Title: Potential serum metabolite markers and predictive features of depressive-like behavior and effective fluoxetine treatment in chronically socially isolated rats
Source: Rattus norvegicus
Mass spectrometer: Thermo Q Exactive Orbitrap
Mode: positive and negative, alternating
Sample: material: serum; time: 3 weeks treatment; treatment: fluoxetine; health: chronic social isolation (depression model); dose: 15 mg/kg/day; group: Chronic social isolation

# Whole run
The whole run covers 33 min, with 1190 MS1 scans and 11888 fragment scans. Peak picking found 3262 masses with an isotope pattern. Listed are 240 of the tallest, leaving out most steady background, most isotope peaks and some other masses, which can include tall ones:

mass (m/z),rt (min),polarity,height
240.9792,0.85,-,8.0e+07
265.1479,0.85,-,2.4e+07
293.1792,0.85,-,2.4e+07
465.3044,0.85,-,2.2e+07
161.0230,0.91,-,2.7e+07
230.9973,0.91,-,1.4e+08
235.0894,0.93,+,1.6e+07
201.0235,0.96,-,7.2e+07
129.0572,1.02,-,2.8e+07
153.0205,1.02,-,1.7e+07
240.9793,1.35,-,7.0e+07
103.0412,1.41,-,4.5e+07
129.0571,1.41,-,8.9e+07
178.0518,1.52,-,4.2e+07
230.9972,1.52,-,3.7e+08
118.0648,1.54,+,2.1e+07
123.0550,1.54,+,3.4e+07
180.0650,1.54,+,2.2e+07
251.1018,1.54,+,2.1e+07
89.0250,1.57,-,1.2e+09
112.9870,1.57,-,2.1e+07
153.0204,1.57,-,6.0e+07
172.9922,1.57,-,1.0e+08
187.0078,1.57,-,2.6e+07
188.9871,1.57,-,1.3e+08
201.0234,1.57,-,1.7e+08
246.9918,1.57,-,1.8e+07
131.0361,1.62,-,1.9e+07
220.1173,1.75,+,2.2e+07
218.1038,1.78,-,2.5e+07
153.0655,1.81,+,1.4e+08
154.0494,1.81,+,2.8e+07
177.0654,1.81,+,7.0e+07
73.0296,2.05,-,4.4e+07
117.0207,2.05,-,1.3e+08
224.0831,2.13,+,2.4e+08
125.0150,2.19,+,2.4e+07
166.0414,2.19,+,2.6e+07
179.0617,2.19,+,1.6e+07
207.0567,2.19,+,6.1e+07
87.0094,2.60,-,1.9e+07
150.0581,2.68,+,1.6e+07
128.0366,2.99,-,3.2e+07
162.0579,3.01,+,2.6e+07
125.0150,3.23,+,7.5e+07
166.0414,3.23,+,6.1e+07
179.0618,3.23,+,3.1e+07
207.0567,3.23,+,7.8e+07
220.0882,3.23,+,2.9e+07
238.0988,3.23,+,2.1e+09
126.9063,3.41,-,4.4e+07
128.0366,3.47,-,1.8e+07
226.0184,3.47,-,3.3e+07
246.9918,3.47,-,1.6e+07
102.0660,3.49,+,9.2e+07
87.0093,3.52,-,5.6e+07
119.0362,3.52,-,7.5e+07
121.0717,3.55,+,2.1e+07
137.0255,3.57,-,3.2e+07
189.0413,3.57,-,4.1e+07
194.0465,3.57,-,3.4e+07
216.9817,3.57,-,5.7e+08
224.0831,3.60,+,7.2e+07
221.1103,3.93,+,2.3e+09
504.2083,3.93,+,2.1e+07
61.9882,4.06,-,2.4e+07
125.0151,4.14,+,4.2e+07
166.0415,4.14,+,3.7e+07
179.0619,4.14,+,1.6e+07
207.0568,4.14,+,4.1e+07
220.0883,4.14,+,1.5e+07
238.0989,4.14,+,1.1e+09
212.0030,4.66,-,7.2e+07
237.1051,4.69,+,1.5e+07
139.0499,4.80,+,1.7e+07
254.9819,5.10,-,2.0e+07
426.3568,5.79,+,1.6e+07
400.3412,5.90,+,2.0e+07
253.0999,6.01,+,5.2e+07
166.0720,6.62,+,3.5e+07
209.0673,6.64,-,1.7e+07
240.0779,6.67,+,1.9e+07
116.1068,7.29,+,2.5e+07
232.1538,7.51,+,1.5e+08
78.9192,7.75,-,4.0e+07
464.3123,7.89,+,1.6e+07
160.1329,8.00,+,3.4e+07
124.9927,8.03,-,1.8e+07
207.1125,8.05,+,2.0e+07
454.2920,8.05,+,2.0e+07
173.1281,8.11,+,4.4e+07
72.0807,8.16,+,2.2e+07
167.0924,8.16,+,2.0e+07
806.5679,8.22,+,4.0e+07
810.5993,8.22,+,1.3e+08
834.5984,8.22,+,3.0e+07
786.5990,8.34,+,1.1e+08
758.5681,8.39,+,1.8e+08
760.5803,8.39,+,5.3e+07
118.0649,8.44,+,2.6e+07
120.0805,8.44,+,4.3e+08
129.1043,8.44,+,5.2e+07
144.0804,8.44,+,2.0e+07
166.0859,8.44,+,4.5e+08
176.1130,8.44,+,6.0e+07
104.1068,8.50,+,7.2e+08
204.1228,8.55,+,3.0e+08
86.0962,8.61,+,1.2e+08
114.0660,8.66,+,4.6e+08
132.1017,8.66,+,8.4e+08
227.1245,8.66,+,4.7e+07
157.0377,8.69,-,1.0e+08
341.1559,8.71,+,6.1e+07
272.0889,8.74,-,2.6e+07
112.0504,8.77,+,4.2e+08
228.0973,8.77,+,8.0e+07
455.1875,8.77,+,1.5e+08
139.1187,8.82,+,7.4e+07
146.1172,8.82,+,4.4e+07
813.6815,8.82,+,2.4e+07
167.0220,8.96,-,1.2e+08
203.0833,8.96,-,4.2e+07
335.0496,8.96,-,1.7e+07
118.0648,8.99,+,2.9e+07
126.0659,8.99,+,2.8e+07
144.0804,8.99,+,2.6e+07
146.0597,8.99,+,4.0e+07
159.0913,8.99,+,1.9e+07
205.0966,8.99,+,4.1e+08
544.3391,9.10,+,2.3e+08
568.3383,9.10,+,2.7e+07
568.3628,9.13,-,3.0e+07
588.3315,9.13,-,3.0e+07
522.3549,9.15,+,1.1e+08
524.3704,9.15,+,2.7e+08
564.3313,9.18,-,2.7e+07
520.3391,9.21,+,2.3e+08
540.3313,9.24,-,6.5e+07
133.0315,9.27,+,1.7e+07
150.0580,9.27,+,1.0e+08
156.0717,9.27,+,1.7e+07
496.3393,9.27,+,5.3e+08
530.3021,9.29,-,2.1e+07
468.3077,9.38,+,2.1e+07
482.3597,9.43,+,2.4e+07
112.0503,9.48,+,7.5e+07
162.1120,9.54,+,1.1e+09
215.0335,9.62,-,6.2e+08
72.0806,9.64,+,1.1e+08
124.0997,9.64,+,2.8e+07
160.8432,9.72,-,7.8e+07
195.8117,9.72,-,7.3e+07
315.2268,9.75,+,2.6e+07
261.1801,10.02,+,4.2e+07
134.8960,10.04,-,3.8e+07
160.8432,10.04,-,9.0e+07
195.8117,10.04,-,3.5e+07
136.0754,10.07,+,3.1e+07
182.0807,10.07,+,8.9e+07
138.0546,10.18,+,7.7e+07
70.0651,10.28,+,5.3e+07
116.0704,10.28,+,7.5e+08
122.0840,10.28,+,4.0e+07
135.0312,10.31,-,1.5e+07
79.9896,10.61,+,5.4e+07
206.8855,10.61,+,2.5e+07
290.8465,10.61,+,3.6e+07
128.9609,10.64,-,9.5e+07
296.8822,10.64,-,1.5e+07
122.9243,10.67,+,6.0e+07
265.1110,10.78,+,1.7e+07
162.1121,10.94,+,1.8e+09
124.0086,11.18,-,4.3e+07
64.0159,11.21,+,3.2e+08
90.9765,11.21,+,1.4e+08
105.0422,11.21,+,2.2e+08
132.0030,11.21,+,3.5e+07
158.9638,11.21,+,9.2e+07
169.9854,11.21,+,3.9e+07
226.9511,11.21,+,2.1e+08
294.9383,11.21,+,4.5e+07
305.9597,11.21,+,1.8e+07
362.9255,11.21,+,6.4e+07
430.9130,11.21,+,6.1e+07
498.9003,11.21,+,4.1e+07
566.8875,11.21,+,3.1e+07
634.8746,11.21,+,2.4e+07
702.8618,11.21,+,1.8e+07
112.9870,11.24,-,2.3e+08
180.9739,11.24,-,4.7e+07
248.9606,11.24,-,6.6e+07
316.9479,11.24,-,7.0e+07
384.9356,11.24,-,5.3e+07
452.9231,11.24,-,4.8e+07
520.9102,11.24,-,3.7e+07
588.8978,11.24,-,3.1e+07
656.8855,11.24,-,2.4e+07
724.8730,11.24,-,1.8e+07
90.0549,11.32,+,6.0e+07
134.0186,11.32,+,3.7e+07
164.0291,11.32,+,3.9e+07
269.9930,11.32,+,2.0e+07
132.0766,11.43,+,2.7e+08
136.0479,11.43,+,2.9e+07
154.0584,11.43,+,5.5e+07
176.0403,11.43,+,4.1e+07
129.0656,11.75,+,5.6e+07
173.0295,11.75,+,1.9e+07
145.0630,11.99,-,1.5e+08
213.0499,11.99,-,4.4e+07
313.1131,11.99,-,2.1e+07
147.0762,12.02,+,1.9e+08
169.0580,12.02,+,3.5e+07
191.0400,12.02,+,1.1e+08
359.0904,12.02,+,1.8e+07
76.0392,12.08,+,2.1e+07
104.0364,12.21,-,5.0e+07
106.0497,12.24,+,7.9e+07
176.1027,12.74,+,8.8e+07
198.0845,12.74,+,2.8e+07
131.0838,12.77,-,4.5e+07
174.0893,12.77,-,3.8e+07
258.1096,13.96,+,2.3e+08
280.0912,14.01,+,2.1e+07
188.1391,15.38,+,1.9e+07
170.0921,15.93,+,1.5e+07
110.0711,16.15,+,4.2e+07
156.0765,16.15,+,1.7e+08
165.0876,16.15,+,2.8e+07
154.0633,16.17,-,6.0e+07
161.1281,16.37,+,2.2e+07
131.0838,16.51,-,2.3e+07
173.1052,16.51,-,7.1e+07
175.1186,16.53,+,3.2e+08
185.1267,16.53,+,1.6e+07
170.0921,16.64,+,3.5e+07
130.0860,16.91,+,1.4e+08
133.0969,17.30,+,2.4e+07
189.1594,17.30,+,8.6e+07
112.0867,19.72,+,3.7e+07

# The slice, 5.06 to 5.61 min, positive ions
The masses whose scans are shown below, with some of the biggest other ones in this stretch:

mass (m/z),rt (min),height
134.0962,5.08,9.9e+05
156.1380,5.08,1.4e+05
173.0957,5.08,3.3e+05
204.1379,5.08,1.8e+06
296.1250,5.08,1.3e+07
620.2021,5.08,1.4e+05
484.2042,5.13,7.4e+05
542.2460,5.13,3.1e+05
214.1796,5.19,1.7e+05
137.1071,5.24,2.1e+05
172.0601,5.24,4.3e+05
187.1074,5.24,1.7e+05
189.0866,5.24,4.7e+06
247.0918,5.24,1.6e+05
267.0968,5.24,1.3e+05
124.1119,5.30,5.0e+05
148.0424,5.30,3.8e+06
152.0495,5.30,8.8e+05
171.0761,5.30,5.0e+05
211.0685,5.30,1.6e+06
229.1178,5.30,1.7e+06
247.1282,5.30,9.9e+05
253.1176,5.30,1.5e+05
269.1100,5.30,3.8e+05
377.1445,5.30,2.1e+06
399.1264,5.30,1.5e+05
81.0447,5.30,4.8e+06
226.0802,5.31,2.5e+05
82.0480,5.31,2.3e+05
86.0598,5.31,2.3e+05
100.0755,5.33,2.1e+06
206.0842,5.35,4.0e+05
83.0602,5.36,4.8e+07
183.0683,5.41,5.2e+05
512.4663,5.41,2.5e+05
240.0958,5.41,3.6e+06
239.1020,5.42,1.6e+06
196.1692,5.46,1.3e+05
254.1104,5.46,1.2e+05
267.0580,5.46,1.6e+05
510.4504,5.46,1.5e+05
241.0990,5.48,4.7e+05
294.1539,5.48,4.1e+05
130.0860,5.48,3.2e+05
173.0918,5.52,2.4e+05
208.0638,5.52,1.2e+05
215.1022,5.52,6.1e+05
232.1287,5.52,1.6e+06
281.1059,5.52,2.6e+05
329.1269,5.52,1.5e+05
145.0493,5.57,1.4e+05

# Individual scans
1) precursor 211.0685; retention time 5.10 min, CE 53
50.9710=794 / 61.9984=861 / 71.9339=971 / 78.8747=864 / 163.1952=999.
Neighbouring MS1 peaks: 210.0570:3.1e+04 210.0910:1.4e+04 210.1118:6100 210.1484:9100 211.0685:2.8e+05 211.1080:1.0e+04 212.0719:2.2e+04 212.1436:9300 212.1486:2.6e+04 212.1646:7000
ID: The ion is C7H12N2NaO4+. This ion alone may not settle the call. Some main peaks are unassigned, so the spectrum may be mixed.

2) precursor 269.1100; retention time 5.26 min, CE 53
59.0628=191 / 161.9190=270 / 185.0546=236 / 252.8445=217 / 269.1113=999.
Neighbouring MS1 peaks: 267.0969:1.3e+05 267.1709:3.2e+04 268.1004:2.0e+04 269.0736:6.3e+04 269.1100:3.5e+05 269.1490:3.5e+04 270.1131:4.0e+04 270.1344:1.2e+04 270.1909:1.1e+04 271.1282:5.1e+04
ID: The ion is C10H18N2NaO5+. This ion alone may not settle the call.

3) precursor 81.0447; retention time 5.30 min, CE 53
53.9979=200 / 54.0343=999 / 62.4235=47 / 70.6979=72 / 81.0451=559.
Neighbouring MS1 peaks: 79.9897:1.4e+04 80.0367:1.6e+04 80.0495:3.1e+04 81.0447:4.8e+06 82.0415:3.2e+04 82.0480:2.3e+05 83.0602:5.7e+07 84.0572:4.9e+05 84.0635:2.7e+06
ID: C4H5N2+; most likely C4H4N2 as [M+H]+. No structure assigned.
Ranked candidates for C4H4N2 [M+H]+: 29% Pyrimidine, c1cncnc1 | 7% Pyridazine, c1ccnnc1 | 7% Pyrazine, c1cnccn1 | 57% not listed

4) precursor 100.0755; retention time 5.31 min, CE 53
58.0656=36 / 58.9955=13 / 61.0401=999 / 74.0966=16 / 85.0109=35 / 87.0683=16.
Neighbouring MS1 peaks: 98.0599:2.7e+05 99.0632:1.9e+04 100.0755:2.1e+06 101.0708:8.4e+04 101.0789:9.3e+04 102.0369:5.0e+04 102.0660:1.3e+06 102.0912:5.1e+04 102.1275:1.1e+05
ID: Ion formula probably C5H10NO+. A better scan would help confirm this. Some main peaks are unassigned, so the spectrum may be mixed.

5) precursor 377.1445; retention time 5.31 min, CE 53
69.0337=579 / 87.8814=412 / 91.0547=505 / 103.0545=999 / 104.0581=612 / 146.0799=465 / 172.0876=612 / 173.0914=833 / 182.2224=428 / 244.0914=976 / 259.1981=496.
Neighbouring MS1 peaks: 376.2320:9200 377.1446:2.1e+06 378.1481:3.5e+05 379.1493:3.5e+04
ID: Assigned ions: 172.0876 C10H10N3+, 103.0545 C8H7+, 91.0547 C7H7+, 69.0337 C4H5O+. Ion formula probably C17H21N4O6+.
Ranked candidates for C17H20N4O6 [M+H]+: 11% Riboflavin, Cc1cc2nc3c(=O)[nH]c(=O)nc-3n(CC(O)C(O)C(O)CO)c2cc1C | 8% Cc1cc2c(cc1C)N(CC(O)C(=O)C(O)CO)C1=NC(=O)NC(=O)C1N2 (in silico) | 3% Cc1cc2c(cc1C)N(CC(=O)C(O)C(O)CO)C1=NC(=O)NC(=O)C1N2 | 78% not listed

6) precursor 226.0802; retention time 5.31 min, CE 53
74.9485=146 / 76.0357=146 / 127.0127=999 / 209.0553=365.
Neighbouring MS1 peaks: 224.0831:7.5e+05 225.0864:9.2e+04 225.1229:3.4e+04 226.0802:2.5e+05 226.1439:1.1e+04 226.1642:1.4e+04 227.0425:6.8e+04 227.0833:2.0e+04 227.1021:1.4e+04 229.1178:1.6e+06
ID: The ion is C12H15ClNO+. The selected precursor is its M+2 isotope peak.

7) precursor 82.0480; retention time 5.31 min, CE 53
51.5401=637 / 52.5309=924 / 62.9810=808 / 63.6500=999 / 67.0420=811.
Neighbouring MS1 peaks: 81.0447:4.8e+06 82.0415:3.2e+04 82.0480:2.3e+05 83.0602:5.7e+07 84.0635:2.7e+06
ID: The ion is C4H5N2+. The selected precursor is its M+1 isotope peak.

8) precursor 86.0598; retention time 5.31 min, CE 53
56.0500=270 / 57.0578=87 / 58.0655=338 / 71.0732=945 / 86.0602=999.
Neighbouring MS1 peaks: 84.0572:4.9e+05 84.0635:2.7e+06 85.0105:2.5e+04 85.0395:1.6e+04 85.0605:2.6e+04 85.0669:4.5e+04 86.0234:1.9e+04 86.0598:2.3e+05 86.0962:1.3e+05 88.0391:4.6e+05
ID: Assigned ions: 58.0655 C3H8N+, 56.0500 C3H6N+. C4H8NO+; most likely C4H7NO as [M+H]+. No structure assigned.

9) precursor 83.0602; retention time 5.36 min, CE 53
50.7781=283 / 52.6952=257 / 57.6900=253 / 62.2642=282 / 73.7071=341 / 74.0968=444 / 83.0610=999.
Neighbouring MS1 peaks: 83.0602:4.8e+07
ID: The ion is C4H7N2+. A better scan would help confirm this. Some main peaks are unassigned, so the spectrum may be mixed.

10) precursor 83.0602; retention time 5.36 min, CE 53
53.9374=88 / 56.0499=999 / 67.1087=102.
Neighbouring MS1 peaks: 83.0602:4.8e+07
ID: The ion is C4H7N2+. A better scan would help confirm this.
Ranked candidates for C4H6N2 [M+H]+: 19% Fomepizole, Cc1cn[nH]c1 | 5% 1-Methylimidazole, Cn1ccnc1 | 76% not listed

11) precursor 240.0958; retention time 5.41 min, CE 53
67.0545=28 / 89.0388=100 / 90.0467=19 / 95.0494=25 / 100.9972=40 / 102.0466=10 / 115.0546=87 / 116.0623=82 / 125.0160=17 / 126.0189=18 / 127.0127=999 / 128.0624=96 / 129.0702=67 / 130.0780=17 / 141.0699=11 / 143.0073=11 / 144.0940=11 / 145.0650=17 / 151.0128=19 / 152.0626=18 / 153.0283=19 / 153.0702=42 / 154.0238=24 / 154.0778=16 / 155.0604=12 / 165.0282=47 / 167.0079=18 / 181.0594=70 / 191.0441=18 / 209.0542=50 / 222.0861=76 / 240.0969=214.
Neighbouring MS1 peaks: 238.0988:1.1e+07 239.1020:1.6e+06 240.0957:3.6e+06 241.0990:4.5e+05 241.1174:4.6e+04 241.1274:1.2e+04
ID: The ion is C13H17ClNO+. The selected precursor is its M+2 isotope peak.

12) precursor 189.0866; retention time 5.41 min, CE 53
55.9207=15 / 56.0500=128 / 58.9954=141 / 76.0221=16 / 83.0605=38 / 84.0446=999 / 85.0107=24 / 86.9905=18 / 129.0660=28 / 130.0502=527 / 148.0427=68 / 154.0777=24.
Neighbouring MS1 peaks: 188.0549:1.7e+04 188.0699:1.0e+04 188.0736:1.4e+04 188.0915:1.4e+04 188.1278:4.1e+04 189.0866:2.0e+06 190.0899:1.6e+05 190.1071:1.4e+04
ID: Peaks explained: 130.0502 C5H8NO3+, 84.0446 C4H6NO+, 56.0500 C3H6N+. [M+H]+ of C7H12N2O4; a weak lead is Aceglutamide, CC(=O)NC(CCC(N)=O)C(=O)O or something close to it. Class: Carboxylic acids and derivatives.
Ranked candidates for C7H12N2O4 [M+H]+: 48% Aceglutamide, CC(=O)NC(CCC(N)=O)C(=O)O | 52% not listed

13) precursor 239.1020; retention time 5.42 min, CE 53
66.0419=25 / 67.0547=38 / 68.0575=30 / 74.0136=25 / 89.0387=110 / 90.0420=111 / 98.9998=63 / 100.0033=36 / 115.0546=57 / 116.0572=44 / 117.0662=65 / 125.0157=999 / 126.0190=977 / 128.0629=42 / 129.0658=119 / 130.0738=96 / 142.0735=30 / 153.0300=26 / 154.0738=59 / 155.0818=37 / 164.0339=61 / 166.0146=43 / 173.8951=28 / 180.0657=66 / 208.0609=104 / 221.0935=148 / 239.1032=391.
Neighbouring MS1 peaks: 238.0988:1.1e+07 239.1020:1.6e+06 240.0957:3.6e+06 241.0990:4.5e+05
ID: The ion is C13H17ClNO+. The selected precursor is its M+1 isotope peak.

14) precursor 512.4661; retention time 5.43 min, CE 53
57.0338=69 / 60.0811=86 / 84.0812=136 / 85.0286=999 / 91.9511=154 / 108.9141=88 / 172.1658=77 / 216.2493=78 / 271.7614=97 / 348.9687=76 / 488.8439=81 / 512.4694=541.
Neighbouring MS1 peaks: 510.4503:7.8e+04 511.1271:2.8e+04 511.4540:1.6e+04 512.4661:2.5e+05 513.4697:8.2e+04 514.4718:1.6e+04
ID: The ion is C31H62NO4+. Class: Fatty Acyls. A better scan would help confirm this.

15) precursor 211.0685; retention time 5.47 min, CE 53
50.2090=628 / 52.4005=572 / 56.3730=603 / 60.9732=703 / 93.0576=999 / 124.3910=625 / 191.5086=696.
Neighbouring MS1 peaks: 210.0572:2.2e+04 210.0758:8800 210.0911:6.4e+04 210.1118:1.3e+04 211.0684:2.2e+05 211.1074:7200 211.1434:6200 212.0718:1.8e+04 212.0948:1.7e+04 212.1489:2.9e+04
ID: Comes out with scan 12, and together they fit one molecule, C7H12N2O4, as [M+H]+ there and [M+Na]+ here. That would make the ion C7H12N2NaO4+.

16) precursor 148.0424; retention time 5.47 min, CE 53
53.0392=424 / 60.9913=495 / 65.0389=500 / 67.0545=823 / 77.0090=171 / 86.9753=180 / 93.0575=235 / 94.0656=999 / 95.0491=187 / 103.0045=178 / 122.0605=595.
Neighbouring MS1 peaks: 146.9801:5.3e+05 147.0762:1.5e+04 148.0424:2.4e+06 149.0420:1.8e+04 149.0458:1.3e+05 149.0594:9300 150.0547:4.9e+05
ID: The ion is C5H10NO2S+. A better scan would help confirm this. Some main peaks are unassigned, so the spectrum may be mixed.

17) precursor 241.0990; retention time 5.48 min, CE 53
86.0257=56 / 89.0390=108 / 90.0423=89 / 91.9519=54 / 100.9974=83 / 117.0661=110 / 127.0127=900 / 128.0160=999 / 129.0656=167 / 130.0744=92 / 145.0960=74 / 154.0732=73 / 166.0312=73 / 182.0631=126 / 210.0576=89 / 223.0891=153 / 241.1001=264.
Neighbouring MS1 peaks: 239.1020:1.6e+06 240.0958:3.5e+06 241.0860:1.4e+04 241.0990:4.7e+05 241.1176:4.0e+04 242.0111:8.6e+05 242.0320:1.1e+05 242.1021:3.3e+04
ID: Neutral losses: H2O to 223.0891.

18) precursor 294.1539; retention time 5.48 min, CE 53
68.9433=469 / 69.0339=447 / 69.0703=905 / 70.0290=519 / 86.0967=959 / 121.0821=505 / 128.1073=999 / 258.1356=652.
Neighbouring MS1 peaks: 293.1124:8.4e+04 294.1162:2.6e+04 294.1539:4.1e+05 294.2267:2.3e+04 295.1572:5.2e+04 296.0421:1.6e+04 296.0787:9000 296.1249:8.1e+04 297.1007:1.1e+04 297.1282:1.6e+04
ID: Fragments: 128.1073 C7H14NO+, 86.0967 C5H12N+, 70.0290 C3H4NO+, 69.0703 C5H9+. Ion formula probably C12H24NO7+.

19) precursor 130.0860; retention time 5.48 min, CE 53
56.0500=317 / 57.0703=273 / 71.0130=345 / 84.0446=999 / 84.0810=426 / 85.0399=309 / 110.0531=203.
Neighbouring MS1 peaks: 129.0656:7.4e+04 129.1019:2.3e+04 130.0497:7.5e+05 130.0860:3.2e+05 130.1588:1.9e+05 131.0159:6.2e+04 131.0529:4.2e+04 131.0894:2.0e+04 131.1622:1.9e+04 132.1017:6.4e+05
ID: Fragments: 84.0810 C5H10N+, 84.0446 C4H6NO+. [M+H]+ of C6H11NO2; best candidate, uncertain: Pipecolic acid, O=C(O)C1CCCCN1. Class: Carboxylic acids and derivatives. The spectrum may be mixed.
Ranked candidates for C6H11NO2 [M+H]+: 60% Pipecolic acid, O=C(O)C1CCCCN1 | 40% not listed

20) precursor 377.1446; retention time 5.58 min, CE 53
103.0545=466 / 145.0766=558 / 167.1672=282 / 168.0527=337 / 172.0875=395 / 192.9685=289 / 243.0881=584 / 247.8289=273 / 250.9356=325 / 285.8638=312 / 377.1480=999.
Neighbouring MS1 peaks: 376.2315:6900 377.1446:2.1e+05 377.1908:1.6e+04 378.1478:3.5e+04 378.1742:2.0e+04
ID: Assigned ions: 243.0881 C12H11N4O2+, 172.0875 C10H10N3+, 145.0766 C9H9N2+, 103.0545 C8H7+. [M+H]+ of C17H20N4O6; best candidate, uncertain: Riboflavin, Cc1cc2nc3c(=O)[nH]c(=O)nc-3n(CC(O)C(O)C(O)CO)c2cc1C. Class: Pteridines and derivatives.
Ranked candidates for C17H20N4O6 [M+H]+: 64% Riboflavin, Cc1cc2nc3c(=O)[nH]c(=O)nc-3n(CC(O)C(O)C(O)CO)c2cc1C | 11% Cc1ccc2c(nc3c(=O)[nH]c(=O)nc-3n2CC(O)C(O)C(O)CO)c1C | 25% not listed

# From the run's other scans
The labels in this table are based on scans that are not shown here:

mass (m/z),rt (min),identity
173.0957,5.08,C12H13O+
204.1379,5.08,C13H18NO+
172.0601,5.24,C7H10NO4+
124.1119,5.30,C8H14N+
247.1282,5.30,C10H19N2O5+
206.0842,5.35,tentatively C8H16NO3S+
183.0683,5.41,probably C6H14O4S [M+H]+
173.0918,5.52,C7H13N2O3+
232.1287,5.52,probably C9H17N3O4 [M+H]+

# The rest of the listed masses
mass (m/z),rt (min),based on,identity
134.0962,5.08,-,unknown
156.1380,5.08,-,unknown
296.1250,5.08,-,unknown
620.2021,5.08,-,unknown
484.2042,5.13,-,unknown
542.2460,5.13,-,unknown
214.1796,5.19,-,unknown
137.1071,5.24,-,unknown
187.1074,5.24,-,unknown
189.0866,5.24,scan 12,"tentatively Aceglutamide or an isomer, C7H12N2O4 [M+H]+"
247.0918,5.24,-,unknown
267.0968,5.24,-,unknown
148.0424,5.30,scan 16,probably C5H10NO2S+ (the spectrum may be mixed)
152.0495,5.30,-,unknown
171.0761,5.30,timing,probably [M+H-H2O]+ of the molecule that gives 189.0866 (tentatively Aceglutamide or an isomer)
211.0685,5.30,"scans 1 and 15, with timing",probably [M+Na]+ of the molecule that gives 189.0866 (tentatively Aceglutamide or an isomer)
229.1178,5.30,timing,probably [M+H-H2O]+ of the molecule that gives 247.1282 (C10H18N2O5)
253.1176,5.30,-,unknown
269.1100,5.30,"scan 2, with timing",probably [M+Na]+ of the molecule that gives 247.1282 (C10H18N2O5)
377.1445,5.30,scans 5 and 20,"tentatively Riboflavin, C17H20N4O6 [M+H]+"
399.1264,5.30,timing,probably [M+Na]+ of the molecule that gives 377.1445 (tentatively Riboflavin)
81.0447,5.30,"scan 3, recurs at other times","probably C4H4N2 [M+H]+ (perhaps background, or a peak's tail)"
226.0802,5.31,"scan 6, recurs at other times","perhaps an isotope peak of C12H15ClNO+ (perhaps background, or a peak's tail)"
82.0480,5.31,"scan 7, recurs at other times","perhaps an isotope peak of C4H5N2+ (perhaps background, or a peak's tail)"
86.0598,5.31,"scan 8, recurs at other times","probably C4H7NO [M+H]+ (perhaps background, or a peak's tail)"
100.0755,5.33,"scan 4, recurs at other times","tentatively C5H10NO+ (the spectrum may be mixed) (perhaps background, or a peak's tail)"
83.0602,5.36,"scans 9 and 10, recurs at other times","probably C4H7N2+ (the spectrum may be mixed) (perhaps background, or a peak's tail)"
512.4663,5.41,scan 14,probably C31H62NO4+
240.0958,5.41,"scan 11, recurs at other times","perhaps an isotope peak of C13H17ClNO+ (perhaps background, or a peak's tail)"
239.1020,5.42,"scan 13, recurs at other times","perhaps an isotope peak of C13H17ClNO+ (perhaps background, or a peak's tail)"
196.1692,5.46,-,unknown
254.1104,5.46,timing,probably [M+Na]+ of the molecule that gives 232.1287 (C9H17N3O4)
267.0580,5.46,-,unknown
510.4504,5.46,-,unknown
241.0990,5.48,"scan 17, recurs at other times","unknown (perhaps background, or a peak's tail)"
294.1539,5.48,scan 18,tentatively C12H24NO7+
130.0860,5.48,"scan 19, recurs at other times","tentatively Pipecolic acid, C6H11NO2 [M+H]+ (the spectrum may be mixed) (perhaps background, or a peak's tail)"
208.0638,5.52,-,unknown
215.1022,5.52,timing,probably [M+H-NH3]+ of the molecule that gives 232.1287 (C9H17N3O4)
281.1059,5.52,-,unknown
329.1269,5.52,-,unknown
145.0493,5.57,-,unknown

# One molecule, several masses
- At 5.24 min, 3 masses probably come from one molecule, tentatively Aceglutamide or an isomer (C7H12N2O4): 189.0866 [M+H]+, 211.0685 [M+Na]+ and 171.0761 [M+H-H2O]+.
- At 5.30 min, 2 masses probably come from one molecule, tentatively Riboflavin (C17H20N4O6): 377.1445 [M+H]+ and 399.1264 [M+Na]+.
- At 5.30 min, 3 masses probably come from one molecule, C10H18N2O5: 247.1282 [M+H]+, 269.1100 [M+Na]+ and 229.1178 [M+H-H2O]+.
- At 5.52 min, 3 masses probably come from one molecule, C9H17N3O4: 232.1287 [M+H]+, 254.1104 [M+Na]+ and 215.1022 [M+H-NH3]+.